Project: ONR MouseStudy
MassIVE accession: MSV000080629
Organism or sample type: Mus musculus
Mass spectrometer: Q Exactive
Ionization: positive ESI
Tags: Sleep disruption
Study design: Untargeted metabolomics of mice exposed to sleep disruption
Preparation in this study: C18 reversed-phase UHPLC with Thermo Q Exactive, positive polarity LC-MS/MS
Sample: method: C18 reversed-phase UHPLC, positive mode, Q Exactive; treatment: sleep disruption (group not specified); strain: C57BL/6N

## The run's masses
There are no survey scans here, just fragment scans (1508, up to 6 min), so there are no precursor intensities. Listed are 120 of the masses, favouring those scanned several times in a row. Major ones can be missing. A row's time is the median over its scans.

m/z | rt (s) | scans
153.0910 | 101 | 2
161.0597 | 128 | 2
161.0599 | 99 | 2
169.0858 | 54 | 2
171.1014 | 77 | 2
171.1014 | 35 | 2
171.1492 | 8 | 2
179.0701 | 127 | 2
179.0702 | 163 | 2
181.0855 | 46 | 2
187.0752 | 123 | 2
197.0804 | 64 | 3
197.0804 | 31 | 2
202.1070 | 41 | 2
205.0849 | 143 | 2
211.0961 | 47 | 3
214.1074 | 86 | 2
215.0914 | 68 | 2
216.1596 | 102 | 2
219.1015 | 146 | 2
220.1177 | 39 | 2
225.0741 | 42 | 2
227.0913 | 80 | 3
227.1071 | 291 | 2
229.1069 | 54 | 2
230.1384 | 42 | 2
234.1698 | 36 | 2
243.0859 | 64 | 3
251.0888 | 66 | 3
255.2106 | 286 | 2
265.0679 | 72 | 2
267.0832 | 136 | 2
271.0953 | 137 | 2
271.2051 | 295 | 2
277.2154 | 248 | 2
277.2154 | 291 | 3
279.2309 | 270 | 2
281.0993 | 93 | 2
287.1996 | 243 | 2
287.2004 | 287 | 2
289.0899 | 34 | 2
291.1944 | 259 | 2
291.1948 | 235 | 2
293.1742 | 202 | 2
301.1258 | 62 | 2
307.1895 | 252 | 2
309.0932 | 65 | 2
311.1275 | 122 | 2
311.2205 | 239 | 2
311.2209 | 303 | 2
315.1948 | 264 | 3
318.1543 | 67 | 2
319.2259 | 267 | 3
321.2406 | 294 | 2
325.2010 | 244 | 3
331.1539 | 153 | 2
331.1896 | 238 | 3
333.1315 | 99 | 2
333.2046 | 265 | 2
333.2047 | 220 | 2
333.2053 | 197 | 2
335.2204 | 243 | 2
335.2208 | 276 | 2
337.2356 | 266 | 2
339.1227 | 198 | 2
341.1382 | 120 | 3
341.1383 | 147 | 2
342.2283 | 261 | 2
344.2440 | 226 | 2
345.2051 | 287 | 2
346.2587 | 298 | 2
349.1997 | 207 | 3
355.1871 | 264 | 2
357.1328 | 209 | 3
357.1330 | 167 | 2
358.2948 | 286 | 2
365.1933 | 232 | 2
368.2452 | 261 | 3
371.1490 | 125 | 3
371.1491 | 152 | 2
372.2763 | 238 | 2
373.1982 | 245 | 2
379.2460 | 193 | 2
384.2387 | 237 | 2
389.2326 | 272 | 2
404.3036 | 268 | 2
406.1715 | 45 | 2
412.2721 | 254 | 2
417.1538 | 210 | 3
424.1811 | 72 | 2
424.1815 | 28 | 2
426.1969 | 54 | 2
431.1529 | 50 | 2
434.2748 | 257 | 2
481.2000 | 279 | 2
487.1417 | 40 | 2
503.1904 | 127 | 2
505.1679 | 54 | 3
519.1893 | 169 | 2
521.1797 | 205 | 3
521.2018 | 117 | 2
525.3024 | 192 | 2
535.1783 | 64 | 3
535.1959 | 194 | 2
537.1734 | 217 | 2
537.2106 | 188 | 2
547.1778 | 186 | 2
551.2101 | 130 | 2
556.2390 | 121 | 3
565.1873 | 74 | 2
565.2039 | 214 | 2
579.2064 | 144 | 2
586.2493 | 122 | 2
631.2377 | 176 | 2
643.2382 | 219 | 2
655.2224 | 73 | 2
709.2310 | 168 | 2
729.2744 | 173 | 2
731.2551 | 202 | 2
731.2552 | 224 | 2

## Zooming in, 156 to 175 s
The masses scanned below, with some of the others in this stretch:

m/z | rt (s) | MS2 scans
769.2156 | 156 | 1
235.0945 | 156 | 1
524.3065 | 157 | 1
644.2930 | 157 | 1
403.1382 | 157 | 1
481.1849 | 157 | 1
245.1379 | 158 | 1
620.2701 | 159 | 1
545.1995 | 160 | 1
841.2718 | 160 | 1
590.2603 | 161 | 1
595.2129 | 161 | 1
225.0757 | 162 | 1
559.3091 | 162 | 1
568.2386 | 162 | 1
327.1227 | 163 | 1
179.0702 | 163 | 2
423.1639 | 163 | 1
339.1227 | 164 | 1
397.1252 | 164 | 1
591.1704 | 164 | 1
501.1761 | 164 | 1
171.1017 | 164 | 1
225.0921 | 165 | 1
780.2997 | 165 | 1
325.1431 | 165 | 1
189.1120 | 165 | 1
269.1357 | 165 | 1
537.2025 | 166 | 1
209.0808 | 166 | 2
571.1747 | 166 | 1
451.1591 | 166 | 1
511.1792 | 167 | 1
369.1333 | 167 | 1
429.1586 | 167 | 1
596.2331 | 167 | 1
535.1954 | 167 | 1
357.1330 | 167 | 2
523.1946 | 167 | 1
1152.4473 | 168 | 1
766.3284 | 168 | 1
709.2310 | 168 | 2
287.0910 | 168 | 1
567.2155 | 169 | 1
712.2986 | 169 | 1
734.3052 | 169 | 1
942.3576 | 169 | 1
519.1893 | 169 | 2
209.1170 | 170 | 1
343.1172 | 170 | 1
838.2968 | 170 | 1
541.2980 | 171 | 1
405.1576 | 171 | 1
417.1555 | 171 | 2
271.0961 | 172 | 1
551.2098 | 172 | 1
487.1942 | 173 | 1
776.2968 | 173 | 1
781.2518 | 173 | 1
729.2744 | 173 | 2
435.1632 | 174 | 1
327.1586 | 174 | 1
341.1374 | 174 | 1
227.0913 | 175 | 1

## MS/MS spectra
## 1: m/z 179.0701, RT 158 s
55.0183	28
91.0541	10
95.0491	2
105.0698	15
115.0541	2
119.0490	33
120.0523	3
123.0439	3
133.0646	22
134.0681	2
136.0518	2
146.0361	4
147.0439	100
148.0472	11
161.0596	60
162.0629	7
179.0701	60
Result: Neutral formula C10H10O3 ([M+H]+); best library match Coniferyl aldehyde, SMILES c1cc(C=CC=O)cc(OC)c1O. Compound class: Benzenoids > Phenols.
Peak assignments:
179.0701 C10H11O3+ precursor
161.0596 C10H9O2+ loss of H2O
147.0439 C9H7O2+ coumaroyl acylium
133.0646 C9H9O+ loss of CH2O2
123.0439 C7H7O2+ loss of C3H4O
119.0490 C8H7O+ loss of C2H4O2
115.0541 C9H7+ loss of CH2O2 + H2O
105.0698 C8H9+ loss of C2H2O3
95.0491 C6H7O+ loss of C4H4O2
91.0541 C7H7+ benzyl/tropylium
55.0183 C3H3O+

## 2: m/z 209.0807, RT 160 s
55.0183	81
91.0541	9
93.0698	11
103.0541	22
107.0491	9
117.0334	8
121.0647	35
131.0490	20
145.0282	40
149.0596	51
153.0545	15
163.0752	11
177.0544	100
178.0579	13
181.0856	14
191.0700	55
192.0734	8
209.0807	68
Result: [M+H]+ of Sinapaldehyde (C11H12O4); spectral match. COc1cc(C=CC=O)cc(OC)c1O. (Benzenoids / Phenols).
Peak assignments:
209.0807 C11H13O4+ precursor
191.0700 C11H11O3+ loss of H2O
177.0544 C10H9O3+ feruloyl acylium
153.0545 C8H9O3+ loss of C3H4O
149.0596 C9H9O2+ loss of C2H4O2
145.0282 C9H5O2+
131.0490 C9H7O+ loss of C2H6O3
117.0334 C8H5O+ loss of C3H8O3
107.0491 C7H7O+
103.0541 C8H7+
93.0698 C7H9+
91.0541 C7H7+ benzyl/tropylium
55.0183 C3H3O+

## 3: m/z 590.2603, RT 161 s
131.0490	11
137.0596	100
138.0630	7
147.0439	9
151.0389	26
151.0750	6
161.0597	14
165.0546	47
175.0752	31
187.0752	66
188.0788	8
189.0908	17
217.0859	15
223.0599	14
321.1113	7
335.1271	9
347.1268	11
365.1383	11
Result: C30H40NO11+; most likely C30H36O11 as [M+NH4]+. No structure assigned.
Peak assignments:
365.1383 C22H21O5+
335.1271 C21H19O4+
321.1113 C20H17O4+
223.0599 C11H11O5+
217.0859 C13H13O3+
189.0908 C12H13O2+
187.0752 C12H11O2+
175.0752 C11H11O2+
165.0546 C9H9O3+
161.0597 C10H9O2+
151.0750 C9H11O2+
151.0389 C8H7O3+
147.0439 C9H7O2+
131.0490 C9H7O+

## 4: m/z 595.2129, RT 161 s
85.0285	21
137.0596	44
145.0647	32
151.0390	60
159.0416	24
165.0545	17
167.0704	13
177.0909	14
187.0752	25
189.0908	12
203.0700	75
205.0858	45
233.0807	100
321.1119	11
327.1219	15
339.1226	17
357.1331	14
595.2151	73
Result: Comes out with scan 3, and together they fit one molecule, C30H36O11, as [M+NH4]+ there and [M+Na]+ here. So this ion is probably C30H36NaO11+.
Ranked candidates for C30H36O11 [M+Na]+:
COc1cc(C(O)C(CO)Oc2ccc(C(O)C(CO)Oc3ccc(C=CCO)cc3OC)cc2OC)ccc1O (in silico): 0.10
COc1cc(C(O)C(CO)Oc2c(OC)cc(C3Oc4c(O)cc(CCCO)cc4C3CO)cc2OC)ccc1O (in silico): 0.05
COc1cc(C(O)C(CO)Oc2ccc(C3OC(c4ccc(O)c(OC)c4)C(CO)C3CO)cc2OC)ccc1O: 0.03
other: 0.82
Peak assignments:
595.2151 C30H36NaO11+ precursor
357.1331 C20H21O6+
339.1226 C20H19O5+
321.1119 C20H17O4+
233.0807 C13H13O4+
205.0858 C12H13O3+
203.0700 C12H11O3+
189.0908 C12H13O2+
187.0752 C12H11O2+
177.0909 C11H13O2+
167.0704 C9H11O3+
165.0545 C9H9O3+
159.0416 C8H8NaO2+
151.0390 C8H7O3+
145.0647 C10H9O+
85.0285 C4H5O2+

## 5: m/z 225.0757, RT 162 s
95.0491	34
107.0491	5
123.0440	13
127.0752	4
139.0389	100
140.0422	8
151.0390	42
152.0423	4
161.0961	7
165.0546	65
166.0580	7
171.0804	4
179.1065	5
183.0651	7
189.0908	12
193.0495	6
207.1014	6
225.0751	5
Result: The ion is C11H13O5+.
Ranked candidates for C11H14O6 [M+H-H2O]+:
Elenolic acid, COC(=O)C1=COC(C)C(C=O)C1CC(=O)O: 0.15
other: 0.85
Peak assignments:
225.0751 C11H13O5+ precursor
193.0495 C10H9O4+ loss of CH4O
183.0651 C9H11O4+ loss of C2H2O
165.0546 C9H9O3+ loss of C2H4O2
151.0390 C8H7O3+ loss of C3H6O2
139.0389 C7H7O3+ loss of C4H6O2
127.0752 C7H11O2+ loss of C4H2O3
123.0440 C7H7O2+
107.0491 C7H7O+
95.0491 C6H7O+

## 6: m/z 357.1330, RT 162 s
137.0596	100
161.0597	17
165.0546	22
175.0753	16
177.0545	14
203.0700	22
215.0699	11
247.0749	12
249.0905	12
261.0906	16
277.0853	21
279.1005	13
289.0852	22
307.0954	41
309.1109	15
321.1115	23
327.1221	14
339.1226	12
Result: The ion is C20H21O6+.
Peak assignments:
339.1226 C20H19O5+ loss of H2O
327.1221 C19H19O5+ loss of CH2O
321.1115 C20H17O4+ loss of 2 H2O
309.1109 C19H17O4+ loss of CH4O2
307.0954 C19H15O4+
289.0852 C19H13O3+
279.1005 C18H15O3+ loss of C2H6O3
277.0853 C18H13O3+
261.0906 C18H13O2+
249.0905 C17H13O2+
247.0749 C17H11O2+
215.0699 C13H11O3+
203.0700 C12H11O3+
177.0545 C10H9O3+
175.0753 C11H11O2+
165.0546 C9H9O3+
161.0597 C10H9O2+

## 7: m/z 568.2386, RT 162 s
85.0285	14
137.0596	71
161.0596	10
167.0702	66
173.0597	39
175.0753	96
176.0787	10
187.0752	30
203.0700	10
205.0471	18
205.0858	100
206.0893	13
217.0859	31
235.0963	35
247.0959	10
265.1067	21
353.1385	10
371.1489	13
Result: Tentatively Isoeucommin A, COc1cc(C2OCC3C(c4cc(OC)c(O)c(OC)c4)OCC23)ccc1OC1OC(CO)C(O)C(O)C1O or a related isomer (C27H34O12, [M+NH4]+). Class: Lignan glycosides.
Ranked candidates for C27H34O12 [M+NH4]+:
Isoeucommin A, COc1cc(C2OCC3C(c4cc(OC)c(O)c(OC)c4)OCC23)ccc1OC1OC(CO)C(O)C(O)C1O: 0.26
Eucommin A, COc1cc(C2OCC3C(c4cc(OC)c(OC5OC(CO)C(O)C(O)C5O)c(OC)c4)OCC23)ccc1O: 0.11
other: 0.63
Peak assignments:
371.1489 C21H23O6+
265.1067 C14H17O5+
247.0959 C14H15O4+
235.0963 C13H15O4+
217.0859 C13H13O3+
205.0858 C12H13O3+
203.0700 C12H11O3+
187.0752 C12H11O2+
175.0753 C11H11O2+
173.0597 C11H9O2+
167.0702 C9H11O3+
161.0596 C10H9O2+
85.0285 C4H5O2+

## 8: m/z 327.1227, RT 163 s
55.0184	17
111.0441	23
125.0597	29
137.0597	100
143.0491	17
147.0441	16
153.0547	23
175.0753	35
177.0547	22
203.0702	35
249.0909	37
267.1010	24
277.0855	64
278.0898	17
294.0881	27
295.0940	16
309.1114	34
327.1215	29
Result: The ion is C19H19O5+. Possibly formed in the source.
Peak assignments:
327.1215 C19H19O5+ precursor
309.1114 C19H17O4+ loss of H2O
294.0881 C18H14O4+•
277.0855 C18H13O3+
267.1010 C17H15O3+ loss of C2H4O2
249.0909 C17H13O2+ loss of C2H6O3
203.0702 C12H11O3+
177.0547 C10H9O3+
175.0753 C11H11O2+
153.0547 C8H9O3+
147.0441 C9H7O2+
143.0491 C10H7O+
125.0597 C7H9O2+
111.0441 C6H7O2+
55.0184 C3H3O+

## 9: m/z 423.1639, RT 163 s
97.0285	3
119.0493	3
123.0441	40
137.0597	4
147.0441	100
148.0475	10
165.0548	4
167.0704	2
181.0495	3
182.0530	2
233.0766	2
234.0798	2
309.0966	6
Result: C21H27O9+; most likely C21H26O9 as [M+H]+. No structure assigned. Class: Cinnamic acids and derivatives.
Ranked candidates for C21H26O9 [M+H]+:
O=C(C=Cc1ccc(O)cc1)OC1C(CO)OC(OC2CC=CCC2O)C(O)C1O (in silico): 0.05
O=C(C=Cc1ccc(O)cc1)OC1C(OC2CC=CCC2O)OC(CO)C(O)C1O: 0.04
O=C(C=Cc1ccc(O)cc1)OC1C(O)C(CO)OC(OC2CC=CCC2O)C1O (in silico): 0.03
other: 0.88
Peak assignments:
309.0966 C15H17O7+
147.0441 C9H7O2+
123.0441 C7H7O2+

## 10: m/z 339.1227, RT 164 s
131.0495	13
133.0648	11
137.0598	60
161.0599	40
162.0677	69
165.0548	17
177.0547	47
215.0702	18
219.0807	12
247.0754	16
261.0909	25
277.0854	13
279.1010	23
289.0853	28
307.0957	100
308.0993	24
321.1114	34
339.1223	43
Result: The ion is C20H19O5+.
Peak assignments:
339.1223 C20H19O5+ precursor
321.1114 C20H17O4+ loss of H2O
307.0957 C19H15O4+ loss of CH4O
289.0853 C19H13O3+
279.1010 C18H15O3+ loss of C2H4O2
277.0854 C18H13O3+ loss of C2H6O2
261.0909 C18H13O2+ loss of C2H6O3
247.0754 C17H11O2+ loss of C3H8O3
219.0807 C16H11O+
215.0702 C13H11O3+
177.0547 C10H9O3+
165.0548 C9H9O3+
162.0677 C10H10O2+•
161.0599 C10H9O2+
133.0648 C9H9O+
131.0495 C9H7O+

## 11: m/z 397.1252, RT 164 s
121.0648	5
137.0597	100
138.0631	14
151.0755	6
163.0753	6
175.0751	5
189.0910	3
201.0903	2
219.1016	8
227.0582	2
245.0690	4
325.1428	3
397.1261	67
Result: C20H22NaO7+; most likely C20H22O7 as [M+Na]+. No structure assigned.
Peak assignments:
397.1261 C20H22NaO7+ precursor
219.1016 C13H15O3+
175.0751 C11H11O2+
163.0753 C10H11O2+
151.0755 C9H11O2+

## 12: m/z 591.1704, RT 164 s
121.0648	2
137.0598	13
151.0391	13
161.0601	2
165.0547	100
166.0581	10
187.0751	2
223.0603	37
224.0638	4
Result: Ion formula probably C28H31O14+.
Peak assignments:
223.0603 C11H11O5+
165.0547 C9H9O3+
151.0391 C8H7O3+

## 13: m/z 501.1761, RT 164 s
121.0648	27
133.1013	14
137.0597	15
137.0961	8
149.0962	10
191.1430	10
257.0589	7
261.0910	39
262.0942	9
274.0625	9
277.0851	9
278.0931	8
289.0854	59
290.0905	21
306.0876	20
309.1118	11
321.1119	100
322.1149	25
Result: Ion formula probably C26H29O10+. This ion alone may not settle the call.
Peak assignments:
321.1119 C20H17O4+
309.1118 C19H17O4+
306.0876 C19H14O4+•
289.0854 C19H13O3+
277.0851 C18H13O3+
261.0910 C18H13O2+
191.1430 C13H19O+
149.0962 C10H13O+
137.0961 C9H13O+
133.1013 C10H13+

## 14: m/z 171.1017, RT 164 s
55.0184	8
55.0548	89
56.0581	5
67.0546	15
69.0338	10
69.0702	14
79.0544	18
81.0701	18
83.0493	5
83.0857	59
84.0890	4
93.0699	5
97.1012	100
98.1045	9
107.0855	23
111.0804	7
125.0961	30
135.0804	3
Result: The ion is C9H15O3+. Class: Lactones.
Peak assignments:
125.0961 C8H13O+ loss of CH2O2
111.0804 C7H11O+ loss of C2H4O2
107.0855 C8H11+ loss of CH2O2 + H2O
97.1012 C7H13+ loss of C2H2O3
93.0699 C7H9+ loss of C2H6O3
83.0857 C6H11+ loss of C3H4O3
83.0493 C5H7O+ loss of C4H8O2
81.0701 C6H9+ loss of C3H6O3
79.0544 C6H7+ loss of C3H8O3
69.0702 C5H9+
69.0338 C4H5O+
67.0546 C5H7+
55.0548 C4H7+
55.0184 C3H3O+

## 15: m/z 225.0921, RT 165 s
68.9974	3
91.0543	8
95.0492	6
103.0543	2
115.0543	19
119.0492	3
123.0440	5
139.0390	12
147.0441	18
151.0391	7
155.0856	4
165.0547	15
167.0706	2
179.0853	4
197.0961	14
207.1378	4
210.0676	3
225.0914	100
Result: C15H13O2+; most likely C15H12O2 as [M+H]+. No structure assigned.
Ranked candidates for C15H12O2 [M+H]+:
3-phenyl-4H-chromen-7-ol, Oc1ccc2c(c1)OC=C(c1ccccc1)C2: 0.10
2-phenyl-2H-chromen-7-ol, Oc1ccc2c(c1)OC(c1ccccc1)C=C2 (in silico): 0.04
other: 0.86
Peak assignments:
225.0914 C15H13O2+ precursor
210.0676 C14H10O2+•
197.0961 C14H13O+ loss of CO
179.0853 C14H11+ loss of CH2O2
155.0856 C12H11+ loss of C3H2O2
147.0441 C9H7O2+ loss of C6H6
123.0440 C7H7O2+
119.0492 C8H7O+
115.0543 C9H7+
103.0543 C8H7+
95.0492 C6H7O+
91.0543 C7H7+
68.9974 C3HO2+

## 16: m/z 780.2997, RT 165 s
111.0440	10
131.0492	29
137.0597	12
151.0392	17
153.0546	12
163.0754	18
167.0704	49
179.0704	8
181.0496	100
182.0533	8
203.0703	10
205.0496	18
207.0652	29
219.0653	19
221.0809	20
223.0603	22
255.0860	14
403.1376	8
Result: C37H50NO17+; most likely C37H46O17 as [M+NH4]+. No structure assigned. Class: Lignan glycosides.
Peak assignments:
403.1376 C21H23O8+
255.0860 C12H15O6+
223.0603 C11H11O5+
221.0809 C12H13O4+
219.0653 C12H11O4+
207.0652 C11H11O4+
205.0496 C11H9O4+
203.0703 C12H11O3+
181.0496 C9H9O4+
179.0704 C10H11O3+
167.0704 C9H11O3+
163.0754 C10H11O2+
153.0546 C8H9O3+
151.0392 C8H7O3+
131.0492 C9H7O+
111.0440 C6H7O2+

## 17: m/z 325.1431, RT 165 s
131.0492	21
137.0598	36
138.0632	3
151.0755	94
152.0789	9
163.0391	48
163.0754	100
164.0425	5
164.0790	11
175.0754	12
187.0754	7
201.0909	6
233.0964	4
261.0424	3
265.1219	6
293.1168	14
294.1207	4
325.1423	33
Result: The ion is C20H21O4+.
Peak assignments:
325.1423 C20H21O4+ precursor
293.1168 C19H17O3+ loss of CH4O
265.1219 C18H17O2+ loss of C2H4O2
201.0909 C13H13O2+
187.0754 C12H11O2+
175.0754 C11H11O2+
163.0754 C10H11O2+
163.0391 C9H7O3+
151.0755 C9H11O2+
131.0492 C9H7O+

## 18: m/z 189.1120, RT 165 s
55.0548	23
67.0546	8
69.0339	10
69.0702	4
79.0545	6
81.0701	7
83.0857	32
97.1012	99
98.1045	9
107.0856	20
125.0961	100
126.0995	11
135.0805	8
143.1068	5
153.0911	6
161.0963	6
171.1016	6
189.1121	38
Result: [M+H]+, C9H16O4, O=C(O)CCCCCCCC(=O)O, Azelaic acid [level 2] Lipid shorthand: FA 9:1;O2. Belongs to Lipids and lipid-like molecules > Fatty Acyls.
Peak assignments:
189.1121 C9H17O4+ precursor
171.1016 C9H15O3+ loss of H2O
153.0911 C9H13O2+ loss of 2 H2O
143.1068 C8H15O2+ loss of CH2O2
135.0805 C9H11O+ loss of 3 H2O
125.0961 C8H13O+ loss of CH2O2 + H2O
107.0856 C8H11+
97.1012 C7H13+ loss of C2H4O4
83.0857 C6H11+
81.0701 C6H9+
79.0545 C6H7+
69.0702 C5H9+
69.0339 C4H5O+
67.0546 C5H7+
55.0548 C4H7+

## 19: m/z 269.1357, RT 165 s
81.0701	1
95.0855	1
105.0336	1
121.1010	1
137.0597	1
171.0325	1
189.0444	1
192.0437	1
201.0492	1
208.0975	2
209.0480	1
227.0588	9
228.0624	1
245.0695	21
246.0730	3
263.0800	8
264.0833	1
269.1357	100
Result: The ion is C12H22NaO5+. This ion alone may not settle the call.

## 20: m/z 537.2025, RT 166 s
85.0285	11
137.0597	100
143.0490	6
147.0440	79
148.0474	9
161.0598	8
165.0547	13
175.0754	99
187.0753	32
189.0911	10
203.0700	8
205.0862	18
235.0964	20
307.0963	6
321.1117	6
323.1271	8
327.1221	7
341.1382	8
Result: Ion formula probably C30H31O9+. The selected precursor is its M+2 isotope peak.

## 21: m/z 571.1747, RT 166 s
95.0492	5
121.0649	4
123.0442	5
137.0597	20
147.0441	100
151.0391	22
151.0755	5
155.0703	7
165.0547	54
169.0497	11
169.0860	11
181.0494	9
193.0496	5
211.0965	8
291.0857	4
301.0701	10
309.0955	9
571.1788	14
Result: Candidate ion formulas, none certain: C36H27O7+, score 0.18.

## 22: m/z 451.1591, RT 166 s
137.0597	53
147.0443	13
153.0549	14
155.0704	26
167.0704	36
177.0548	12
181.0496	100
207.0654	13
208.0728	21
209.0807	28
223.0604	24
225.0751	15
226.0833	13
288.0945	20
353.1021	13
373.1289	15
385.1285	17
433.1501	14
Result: C22H27O10+; most likely C22H26O10 as [M+H]+. No structure assigned.
Peak assignments:
433.1501 C22H25O9+ loss of H2O
385.1285 C21H21O7+
373.1289 C20H21O7+ loss of C2H6O3
353.1021 C20H17O6+
226.0833 C11H14O5+•
225.0751 C11H13O5+
223.0604 C11H11O5+
209.0807 C11H13O4+
208.0728 C11H12O4+•
207.0654 C11H11O4+
181.0496 C9H9O4+
177.0548 C10H9O3+
167.0704 C9H11O3+
155.0704 C8H11O3+
153.0549 C8H9O3+
147.0443 C9H7O2+

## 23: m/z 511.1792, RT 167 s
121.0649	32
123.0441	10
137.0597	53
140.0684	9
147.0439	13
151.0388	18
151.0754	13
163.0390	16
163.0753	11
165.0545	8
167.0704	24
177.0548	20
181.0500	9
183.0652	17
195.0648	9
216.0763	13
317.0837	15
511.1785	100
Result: Not annotated.

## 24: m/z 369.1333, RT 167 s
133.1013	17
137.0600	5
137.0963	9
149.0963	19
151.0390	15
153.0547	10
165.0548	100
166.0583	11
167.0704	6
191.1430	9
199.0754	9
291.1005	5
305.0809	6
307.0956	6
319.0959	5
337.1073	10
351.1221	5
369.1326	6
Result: C21H21O6+; most likely C21H20O6 as [M+H]+. No structure assigned.
Peak assignments:
369.1326 C21H21O6+ precursor
351.1221 C21H19O5+ loss of H2O
337.1073 C20H17O5+ loss of CH4O
319.0959 C20H15O4+
307.0956 C19H15O4+ loss of C2H6O2
305.0809 C19H13O4+
291.1005 C19H15O3+ loss of C2H6O3
199.0754 C13H11O2+
167.0704 C9H11O3+
165.0548 C9H9O3+
153.0547 C8H9O3+
151.0390 C8H7O3+
149.0963 C10H13O+
137.0963 C9H13O+
133.1013 C10H13+

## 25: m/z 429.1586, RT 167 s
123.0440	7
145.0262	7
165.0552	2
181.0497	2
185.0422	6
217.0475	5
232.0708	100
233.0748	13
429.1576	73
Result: Candidate ion formulas, none certain: C21H25N4O4S+, score 0.37.

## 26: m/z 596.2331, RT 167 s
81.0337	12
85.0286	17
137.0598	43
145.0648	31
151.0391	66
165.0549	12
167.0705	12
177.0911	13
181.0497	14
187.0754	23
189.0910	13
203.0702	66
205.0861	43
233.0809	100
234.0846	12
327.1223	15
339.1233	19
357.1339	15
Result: C28H34O13, [M+NH4]+: 8-Hydroxypinoresinol-acetat or an isomer (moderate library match). O(c1ccc(C2OCC3C(c4ccc(O)c(OC)c4)OCC23OC(C)=O)cc1OC)C1OC(CO)C(O)C(O)C1O. Compound class: Lignans, neolignans and related compounds / Lignan glycosides.
Peak assignments:
357.1339 C20H21O6+
339.1233 C20H19O5+
327.1223 C19H19O5+
233.0809 C13H13O4+
205.0861 C12H13O3+
203.0702 C12H11O3+
189.0910 C12H13O2+
187.0754 C12H11O2+
177.0911 C11H13O2+
151.0391 C8H7O3+
145.0648 C10H9O+
85.0286 C4H5O2+

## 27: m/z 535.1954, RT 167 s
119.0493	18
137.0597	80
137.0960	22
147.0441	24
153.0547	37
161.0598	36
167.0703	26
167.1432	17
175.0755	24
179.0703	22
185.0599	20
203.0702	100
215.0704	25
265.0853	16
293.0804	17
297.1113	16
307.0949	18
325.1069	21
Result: Ion formula probably C30H31O9+.
Ranked candidates for C30H30O9 [M+H]+:
COc1cc(C2Oc3c(OC)cc(C4Oc5c(OC)cc(C=CC=O)cc5C4CO)cc3C2CO)ccc1O: 0.20
other: 0.80
Peak assignments:
325.1069 C19H17O5+
307.0949 C19H15O4+
297.1113 C18H17O4+
293.0804 C18H13O4+
265.0853 C17H13O3+
215.0704 C13H11O3+
203.0702 C12H11O3+
185.0599 C12H9O2+
179.0703 C10H11O3+
175.0755 C11H11O2+
167.1432 C11H19O+
167.0703 C9H11O3+
161.0598 C10H9O2+
153.0547 C8H9O3+
147.0441 C9H7O2+
137.0960 C9H13O+
119.0493 C8H7O+

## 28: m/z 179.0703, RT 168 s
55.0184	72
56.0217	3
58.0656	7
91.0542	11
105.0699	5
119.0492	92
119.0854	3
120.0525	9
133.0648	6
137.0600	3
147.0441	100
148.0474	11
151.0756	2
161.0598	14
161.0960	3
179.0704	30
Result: [M+H]+, C10H10O3, COc1cc(C=CC=O)ccc1O, Coniferyl aldehyde [level 2]. Belongs to Phenols.
Peak assignments:
179.0704 C10H11O3+ precursor
161.0598 C10H9O2+ loss of H2O
151.0756 C9H11O2+ loss of CO
147.0441 C9H7O2+ coumaroyl acylium
133.0648 C9H9O+ loss of CH2O2
119.0492 C8H7O+ loss of C2H4O2
105.0699 C8H9+ loss of C2H2O3
91.0542 C7H7+ benzyl/tropylium
55.0184 C3H3O+

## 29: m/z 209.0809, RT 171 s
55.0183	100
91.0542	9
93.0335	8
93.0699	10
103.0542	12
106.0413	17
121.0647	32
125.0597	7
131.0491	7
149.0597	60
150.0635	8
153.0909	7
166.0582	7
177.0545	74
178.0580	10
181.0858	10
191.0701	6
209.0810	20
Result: Level 3: C11H12O4 | [M+H]+ | Sinapaldehyde or isomer | COc1cc(C=CC=O)cc(OC)c1O.
Peak assignments:
209.0810 C11H13O4+ precursor
191.0701 C11H11O3+ loss of H2O
177.0545 C10H9O3+ loss of CH4O
149.0597 C9H9O2+ loss of C2H4O2
131.0491 C9H7O+ loss of C2H6O3
103.0542 C8H7+
93.0699 C7H9+
91.0542 C7H7+
55.0183 C3H3O+

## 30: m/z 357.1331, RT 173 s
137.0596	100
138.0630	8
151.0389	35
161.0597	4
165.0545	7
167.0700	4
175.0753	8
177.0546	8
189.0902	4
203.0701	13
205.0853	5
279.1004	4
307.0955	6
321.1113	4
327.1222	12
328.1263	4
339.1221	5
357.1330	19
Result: The ion is C20H21O6+.
Peak assignments:
357.1330 C20H21O6+ precursor
339.1221 C20H19O5+ loss of H2O
327.1222 C19H19O5+ loss of CH2O
321.1113 C20H17O4+ loss of 2 H2O
307.0955 C19H15O4+
205.0853 C12H13O3+
203.0701 C12H11O3+
177.0546 C10H9O3+
175.0753 C11H11O2+
167.0700 C9H11O3+
165.0545 C9H9O3+
161.0597 C10H9O2+
151.0389 C8H7O3+

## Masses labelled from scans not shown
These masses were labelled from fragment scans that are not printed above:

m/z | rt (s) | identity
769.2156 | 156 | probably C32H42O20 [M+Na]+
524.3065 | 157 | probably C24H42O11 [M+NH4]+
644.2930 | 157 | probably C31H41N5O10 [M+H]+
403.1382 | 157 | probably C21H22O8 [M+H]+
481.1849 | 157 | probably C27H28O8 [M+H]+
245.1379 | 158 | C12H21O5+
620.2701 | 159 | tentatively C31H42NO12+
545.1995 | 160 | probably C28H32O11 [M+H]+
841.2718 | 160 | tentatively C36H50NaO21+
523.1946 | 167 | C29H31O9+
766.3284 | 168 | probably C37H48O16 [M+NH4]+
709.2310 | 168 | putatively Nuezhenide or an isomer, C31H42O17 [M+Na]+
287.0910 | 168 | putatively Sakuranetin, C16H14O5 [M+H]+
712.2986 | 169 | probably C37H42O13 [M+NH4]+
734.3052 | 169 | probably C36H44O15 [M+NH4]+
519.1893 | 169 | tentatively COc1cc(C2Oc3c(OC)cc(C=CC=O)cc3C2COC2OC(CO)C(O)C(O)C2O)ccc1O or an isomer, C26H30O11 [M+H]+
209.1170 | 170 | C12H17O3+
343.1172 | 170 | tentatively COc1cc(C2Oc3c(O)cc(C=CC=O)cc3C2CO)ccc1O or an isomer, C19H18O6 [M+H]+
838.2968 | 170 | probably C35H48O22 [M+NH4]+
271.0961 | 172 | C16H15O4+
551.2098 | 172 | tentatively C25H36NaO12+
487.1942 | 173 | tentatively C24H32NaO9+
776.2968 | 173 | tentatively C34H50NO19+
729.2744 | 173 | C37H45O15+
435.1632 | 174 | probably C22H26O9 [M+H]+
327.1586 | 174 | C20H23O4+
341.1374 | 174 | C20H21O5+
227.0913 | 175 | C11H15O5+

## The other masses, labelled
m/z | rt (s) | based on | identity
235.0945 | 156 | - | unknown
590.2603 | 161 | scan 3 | probably C30H36O11 [M+NH4]+
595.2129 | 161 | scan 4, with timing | probably [M+Na]+ of the molecule that gives 590.2603 (C30H36O11)
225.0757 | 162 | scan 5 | C11H13O5+
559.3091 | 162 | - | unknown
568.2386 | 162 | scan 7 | tentatively Isoeucommin A or an isomer, C27H34O12 [M+NH4]+
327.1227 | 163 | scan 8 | C19H19O5+
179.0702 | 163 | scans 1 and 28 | putatively Coniferyl aldehyde, C10H10O3 [M+H]+
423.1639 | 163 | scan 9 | probably C21H26O9 [M+H]+
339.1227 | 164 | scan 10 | C20H19O5+
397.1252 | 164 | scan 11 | probably C20H22O7 [M+Na]+
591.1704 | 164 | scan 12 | tentatively C28H31O14+
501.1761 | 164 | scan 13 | tentatively C26H29O10+
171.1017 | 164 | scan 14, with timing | probably [M+H-H2O]+ of the molecule that gives 189.1120 (putatively Azelaic acid)
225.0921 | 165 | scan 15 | probably C15H12O2 [M+H]+
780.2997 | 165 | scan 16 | probably C37H46O17 [M+NH4]+
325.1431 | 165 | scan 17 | C20H21O4+
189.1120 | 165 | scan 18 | putatively Azelaic acid, C9H16O4 [M+H]+
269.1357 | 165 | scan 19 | probably C12H22NaO5+
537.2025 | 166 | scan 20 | perhaps an isotope peak of C30H31O9+
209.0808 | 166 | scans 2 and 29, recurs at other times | putatively Sinapaldehyde, C11H12O4 [M+H]+ (perhaps background, or a peak's tail)
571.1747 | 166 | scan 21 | unknown
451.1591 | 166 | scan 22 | probably C22H26O10 [M+H]+
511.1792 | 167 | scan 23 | unknown
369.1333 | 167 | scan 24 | probably C21H20O6 [M+H]+
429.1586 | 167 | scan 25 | unknown
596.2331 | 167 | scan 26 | tentatively 8-Hydroxypinoresinol-acetat or an isomer, C28H34O13 [M+NH4]+
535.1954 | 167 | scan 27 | tentatively C30H31O9+
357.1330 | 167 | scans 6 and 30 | C20H21O6+
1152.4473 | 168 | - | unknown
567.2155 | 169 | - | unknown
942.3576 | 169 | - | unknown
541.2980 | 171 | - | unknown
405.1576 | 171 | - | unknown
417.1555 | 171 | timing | probably [M+H-H2O]+ of the molecule that gives 435.1632 (C22H26O9)
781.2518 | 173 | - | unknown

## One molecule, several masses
- At 161 s, 2 masses probably come from one molecule, C30H36O11: 590.2603 [M+NH4]+ and 595.2129 [M+Na]+.
- At 165 s, 2 masses probably come from one molecule, putatively Azelaic acid (C9H16O4): 189.1120 [M+H]+ and 171.1017 [M+H-H2O]+.
- At 174 s, 2 masses probably come from one molecule, C22H26O9: 435.1632 [M+H]+ and 417.1555 [M+H-H2O]+.